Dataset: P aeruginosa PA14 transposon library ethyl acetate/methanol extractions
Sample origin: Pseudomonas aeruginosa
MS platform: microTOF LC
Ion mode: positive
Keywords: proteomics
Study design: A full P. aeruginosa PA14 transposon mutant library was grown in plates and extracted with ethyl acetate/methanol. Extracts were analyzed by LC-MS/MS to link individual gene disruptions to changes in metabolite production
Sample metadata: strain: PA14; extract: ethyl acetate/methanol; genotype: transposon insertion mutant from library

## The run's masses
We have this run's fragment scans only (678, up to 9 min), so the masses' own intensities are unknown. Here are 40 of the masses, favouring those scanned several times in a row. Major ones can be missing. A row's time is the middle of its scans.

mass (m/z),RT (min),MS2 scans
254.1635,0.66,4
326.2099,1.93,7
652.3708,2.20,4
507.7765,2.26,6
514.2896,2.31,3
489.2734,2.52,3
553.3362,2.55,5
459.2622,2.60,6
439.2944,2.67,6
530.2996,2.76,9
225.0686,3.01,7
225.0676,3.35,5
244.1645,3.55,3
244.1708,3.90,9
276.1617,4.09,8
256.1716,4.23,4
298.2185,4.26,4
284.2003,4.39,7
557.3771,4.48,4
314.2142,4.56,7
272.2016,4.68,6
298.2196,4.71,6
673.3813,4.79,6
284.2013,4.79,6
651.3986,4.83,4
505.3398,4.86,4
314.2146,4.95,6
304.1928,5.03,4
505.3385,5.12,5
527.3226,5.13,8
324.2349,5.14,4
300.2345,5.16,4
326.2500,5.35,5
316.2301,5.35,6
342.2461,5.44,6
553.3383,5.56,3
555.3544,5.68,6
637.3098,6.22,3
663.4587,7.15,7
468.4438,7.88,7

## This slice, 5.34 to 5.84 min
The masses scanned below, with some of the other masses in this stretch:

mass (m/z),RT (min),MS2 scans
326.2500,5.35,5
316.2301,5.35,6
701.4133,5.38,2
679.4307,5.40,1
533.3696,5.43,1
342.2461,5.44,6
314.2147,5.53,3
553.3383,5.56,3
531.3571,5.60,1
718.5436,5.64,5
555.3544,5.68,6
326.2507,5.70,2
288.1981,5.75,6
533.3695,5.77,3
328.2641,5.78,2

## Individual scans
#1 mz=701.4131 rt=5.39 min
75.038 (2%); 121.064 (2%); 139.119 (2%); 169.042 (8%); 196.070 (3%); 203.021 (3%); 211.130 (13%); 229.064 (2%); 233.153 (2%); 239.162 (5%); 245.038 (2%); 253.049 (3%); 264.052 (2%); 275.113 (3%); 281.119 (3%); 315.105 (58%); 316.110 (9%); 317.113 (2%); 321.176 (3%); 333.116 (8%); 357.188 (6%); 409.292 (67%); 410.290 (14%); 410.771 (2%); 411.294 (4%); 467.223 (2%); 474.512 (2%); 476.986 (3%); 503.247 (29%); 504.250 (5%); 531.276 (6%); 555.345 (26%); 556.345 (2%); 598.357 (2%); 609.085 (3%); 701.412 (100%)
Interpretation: [M+Na]+ of C34H62O13; a weak lead is CCCCCCCCCC(CC(=O)O)OC(=O)CC(CCCCCCC)OC1OC(C)C(O)C(O)C1OC1OC(C)C(O)C(O)C1O or something close to it.
Chance of each structure for C34H62O13 [M+Na]+:
- CCCCCCCCCC(CC(=O)O)OC(=O)CC(CCCCCCC)OC1OC(C)C(O)C(O)C1OC1OC(C)C(O)C(O)C1O: 38%
- something else: 62%
Assigned peaks:
- 275.113 = C12H19O7+
- 555.345 = C28H52NaO9+
- 701.412 = C34H62NaO13+ precursor

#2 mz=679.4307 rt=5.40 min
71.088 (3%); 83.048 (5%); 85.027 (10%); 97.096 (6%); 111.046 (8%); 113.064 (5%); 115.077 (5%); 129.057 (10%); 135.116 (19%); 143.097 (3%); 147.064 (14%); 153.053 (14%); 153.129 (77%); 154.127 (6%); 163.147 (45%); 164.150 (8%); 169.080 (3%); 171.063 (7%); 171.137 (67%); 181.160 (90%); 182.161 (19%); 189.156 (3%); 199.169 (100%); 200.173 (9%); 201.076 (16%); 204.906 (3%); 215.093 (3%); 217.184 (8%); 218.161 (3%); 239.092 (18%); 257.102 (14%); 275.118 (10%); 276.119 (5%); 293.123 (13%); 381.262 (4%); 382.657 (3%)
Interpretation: Comes out with scan 1, and together they fit one molecule, C34H62O13, as [M+Na]+ there and [M+H]+ here. Without that clue: [M+H]+ of C34H62O13; a weak lead is CCCCCCCCCC(CC(=O)OC(CCCCCCC)CC(=O)O)OC1OC(C)C(O)C(O)C1OC1OC(C)C(O)C(O)C1O or something close to it. Likely class: Fatty Acyls.
Chance of each structure for C34H62O13 [M+H]+:
- CCCCCCCCCC(CC(=O)OC(CCCCCCC)CC(=O)O)OC1OC(C)C(O)C(O)C1OC1OC(C)C(O)C(O)C1O: 18%
- CCCCCCCCCC(CC(=O)O)OC(=O)CC(CCCCCCC)OC1OC(C)C(O)C(O)C1OC1OC(C)C(O)C(O)C1O: 14%
- something else: 68%
Assigned peaks:
- 83.048 = C5H7O+
- 85.027 = C4H5O2+
- 115.077 = C6H11O2+
- 135.116 = C10H15+
- 147.064 = C6H11O4+
- 153.053 = C8H9O3+
- 153.129 = C10H17O+
- 163.147 = C12H19+
- 171.137 = C10H19O2+
- 181.160 = C12H21O+
- 199.169 = C12H23O2+
- 201.076 = C9H13O5+
- 239.092 = C12H15O5+
- 257.102 = C12H17O6+
- 293.123 = C12H21O8+
- 381.262 = C22H37O5+

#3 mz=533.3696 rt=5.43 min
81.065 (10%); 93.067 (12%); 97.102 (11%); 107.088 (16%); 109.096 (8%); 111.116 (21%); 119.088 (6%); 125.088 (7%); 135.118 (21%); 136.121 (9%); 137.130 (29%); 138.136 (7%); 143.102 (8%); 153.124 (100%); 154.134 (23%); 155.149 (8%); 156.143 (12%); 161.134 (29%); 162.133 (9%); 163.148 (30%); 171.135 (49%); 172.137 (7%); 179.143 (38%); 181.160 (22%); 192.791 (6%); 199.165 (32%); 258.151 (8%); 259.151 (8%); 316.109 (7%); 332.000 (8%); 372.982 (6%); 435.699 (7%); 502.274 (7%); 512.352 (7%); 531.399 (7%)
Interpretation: The ion is C28H53O9+. Some main peaks are unassigned, so the spectrum may be mixed.

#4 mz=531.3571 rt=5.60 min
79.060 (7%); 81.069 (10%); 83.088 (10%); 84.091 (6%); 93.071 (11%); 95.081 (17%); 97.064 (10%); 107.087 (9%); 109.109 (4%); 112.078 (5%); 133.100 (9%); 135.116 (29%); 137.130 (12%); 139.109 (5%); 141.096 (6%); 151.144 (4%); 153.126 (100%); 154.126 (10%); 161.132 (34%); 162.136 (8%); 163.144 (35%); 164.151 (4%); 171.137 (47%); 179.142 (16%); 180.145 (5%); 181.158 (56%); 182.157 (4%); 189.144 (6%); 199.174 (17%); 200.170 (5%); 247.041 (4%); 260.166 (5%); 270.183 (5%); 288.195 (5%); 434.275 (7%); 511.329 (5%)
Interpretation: Best ion formula, uncertain: C28H51O9+. This scan alone may not settle the call.
Chance of each structure for C28H50O9 [M+H]+:
- CCCCC=CCCCC(CC(=O)OC(CCCCCCC)CC(=O)O)OC1OC(C)C(O)C(O)C1O: 25%
- CCCCCCC=CCC(CC(=O)OC(CCCCCCC)CC(=O)O)OC1OC(C)C(O)C(O)C1O: 22%
- something else: 53%
Assigned peaks:
- 81.069 = C6H9+
- 93.071 = C7H9+
- 97.064 = C6H9O+
- 107.087 = C8H11+
- 133.100 = C10H13+
- 135.116 = C10H15+
- 153.126 = C10H17O+
- 161.132 = C12H17+
- 171.137 = C10H19O2+
- 179.142 = C12H19O+
- 181.158 = C12H21O+

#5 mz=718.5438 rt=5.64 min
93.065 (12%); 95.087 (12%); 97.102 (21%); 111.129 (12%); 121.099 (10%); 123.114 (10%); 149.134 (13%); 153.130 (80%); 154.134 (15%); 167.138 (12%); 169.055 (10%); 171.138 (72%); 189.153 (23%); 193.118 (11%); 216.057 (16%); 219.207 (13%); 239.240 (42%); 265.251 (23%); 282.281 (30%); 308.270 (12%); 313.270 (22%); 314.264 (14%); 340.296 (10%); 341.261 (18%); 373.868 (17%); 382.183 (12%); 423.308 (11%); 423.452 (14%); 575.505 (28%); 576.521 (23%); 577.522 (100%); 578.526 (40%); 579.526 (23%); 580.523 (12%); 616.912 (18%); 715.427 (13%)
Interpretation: Ion C39H77NO8P+, likely [M+H]+ of C39H76NO8P; structure open.
Assigned peaks:
- 95.087 = C7H11+
- 97.102 = C7H13+
- 121.099 = C9H13+
- 149.134 = C11H17+
- 171.138 = C10H19O2+
- 265.251 = C18H33O+
- 282.281 = C18H36NO+
- 313.270 = C19H37O3+
- 423.308 = C25H43O5+
- 423.452 = C29H59O+
- 575.505 = C37H67O4+
- 577.522 = C37H69O4+

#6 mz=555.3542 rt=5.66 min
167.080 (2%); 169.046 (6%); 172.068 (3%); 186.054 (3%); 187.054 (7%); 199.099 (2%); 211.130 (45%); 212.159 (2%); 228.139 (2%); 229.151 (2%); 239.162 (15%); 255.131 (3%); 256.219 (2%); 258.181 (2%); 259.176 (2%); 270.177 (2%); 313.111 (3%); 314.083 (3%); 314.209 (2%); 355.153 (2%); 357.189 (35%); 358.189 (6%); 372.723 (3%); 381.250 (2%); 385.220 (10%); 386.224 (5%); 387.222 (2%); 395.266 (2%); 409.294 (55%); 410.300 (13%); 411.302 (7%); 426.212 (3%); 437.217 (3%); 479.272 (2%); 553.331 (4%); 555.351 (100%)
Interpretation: [M+Na]+ of C28H52O9; a weak lead is CCCCCCCCCC(CC(=O)O)OC(=O)CC(CCCCCCC)OC1OC(C)C(O)C(O)C1O or something close to it. Likely class: Fatty Acyls.
Chance of each structure for C28H52O9 [M+Na]+:
- CCCCCCCCCC(CC(=O)O)OC(=O)CC(CCCCCCC)OC1OC(C)C(O)C(O)C1O: 40%
- CCCCCCCCCC(CC(=O)OC(CCCCCCC)CC(=O)O)OC1OC(C)C(O)C(O)C1O: 15%
- something else: 45%
Assigned peaks:
- 169.046 = C6H10NaO4+
- 381.250 = C18H37O8+
- 395.266 = C19H39O8+
- 555.351 = C28H52NaO9+ precursor

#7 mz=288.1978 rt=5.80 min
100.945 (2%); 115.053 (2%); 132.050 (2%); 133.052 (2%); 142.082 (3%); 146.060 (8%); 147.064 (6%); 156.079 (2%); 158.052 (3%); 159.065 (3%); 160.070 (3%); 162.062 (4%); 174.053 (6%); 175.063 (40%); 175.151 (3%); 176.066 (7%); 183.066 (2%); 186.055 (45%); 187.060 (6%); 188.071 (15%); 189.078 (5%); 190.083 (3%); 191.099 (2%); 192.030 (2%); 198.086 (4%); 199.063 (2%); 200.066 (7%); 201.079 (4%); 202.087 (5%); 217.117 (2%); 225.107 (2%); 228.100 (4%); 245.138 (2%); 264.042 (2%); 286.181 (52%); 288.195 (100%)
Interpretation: The ion is C18H26NO2+.

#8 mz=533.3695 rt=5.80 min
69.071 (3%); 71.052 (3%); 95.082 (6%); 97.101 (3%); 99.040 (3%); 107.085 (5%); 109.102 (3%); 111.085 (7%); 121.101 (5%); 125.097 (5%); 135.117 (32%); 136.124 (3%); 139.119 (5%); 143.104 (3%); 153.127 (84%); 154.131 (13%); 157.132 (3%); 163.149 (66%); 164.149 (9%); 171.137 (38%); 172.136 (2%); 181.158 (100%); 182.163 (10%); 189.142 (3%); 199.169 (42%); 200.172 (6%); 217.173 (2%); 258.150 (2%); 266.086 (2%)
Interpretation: [M+H]+ of C28H52O9; a weak lead is CCCCCCCCCC(CC(=O)OC(CCCCCCC)CC(=O)O)OC1OC(C)C(O)C(O)C1O or something close to it. Likely class: Fatty Acyls.
Chance of each structure for C28H52O9 [M+H]+:
- CCCCCCCCCC(CC(=O)OC(CCCCCCC)CC(=O)O)OC1OC(C)C(O)C(O)C1O: 26%
- CCCCCCCCCC(CC(=O)O)OC(=O)CC(CCCCCCC)OC1OC(C)C(O)C(O)C1O: 18%
- something else: 56%
Assigned peaks:
- 107.085 = C8H11+
- 121.101 = C9H13+
- 125.097 = C8H13O+
- 135.117 = C10H15+
- 153.127 = C10H17O+
- 163.149 = C12H19+
- 171.137 = C10H19O2+
- 181.158 = C12H21O+
- 199.169 = C12H23O2+

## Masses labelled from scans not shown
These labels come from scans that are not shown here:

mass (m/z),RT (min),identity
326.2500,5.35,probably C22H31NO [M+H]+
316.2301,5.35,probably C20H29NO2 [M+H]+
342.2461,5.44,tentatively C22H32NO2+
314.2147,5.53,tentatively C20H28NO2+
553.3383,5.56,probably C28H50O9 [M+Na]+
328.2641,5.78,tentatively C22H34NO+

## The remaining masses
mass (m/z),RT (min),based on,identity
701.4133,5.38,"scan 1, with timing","tentatively CCCCCCCCCC(CC(=O)O)OC(=O)CC(CCCCCCC)OC1OC(C)C(O)C(O)C1OC1OC(C)C(O)C(O)C1O or an isomer, C34H62O13 [M+Na]+, though it may just be [M+Na]+ of the molecule that gives 679.4307 (C34H62O13)"
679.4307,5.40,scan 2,"tentatively CCCCCCCCCC(CC(=O)OC(CCCCCCC)CC(=O)O)OC1OC(C)C(O)C(O)C1OC1OC(C)C(O)C(O)C1O or an isomer, C34H62O13 [M+H]+"
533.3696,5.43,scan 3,probably C28H53O9+ (the spectrum may be mixed)
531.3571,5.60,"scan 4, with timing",probably [M+H]+ of the molecule that gives 553.3383 (C28H50O9)
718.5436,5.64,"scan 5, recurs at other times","probably C39H76NO8P [M+H]+ (perhaps background, or a peak's tail)"
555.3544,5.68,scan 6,"tentatively CCCCCCCCCC(CC(=O)O)OC(=O)CC(CCCCCCC)OC1OC(C)C(O)C(O)C1O or an isomer, C28H52O9 [M+Na]+"
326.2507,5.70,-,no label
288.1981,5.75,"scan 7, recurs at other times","probably C18H26NO2+ (perhaps background, or a peak's tail)"
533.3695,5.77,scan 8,"tentatively CCCCCCCCCC(CC(=O)OC(CCCCCCC)CC(=O)O)OC1OC(C)C(O)C(O)C1O or an isomer, C28H52O9 [M+H]+"

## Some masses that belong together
- At 5.56 min, 2 masses probably come from one molecule, C28H50O9: 553.3383 [M+Na]+ and 531.3571 [M+H]+.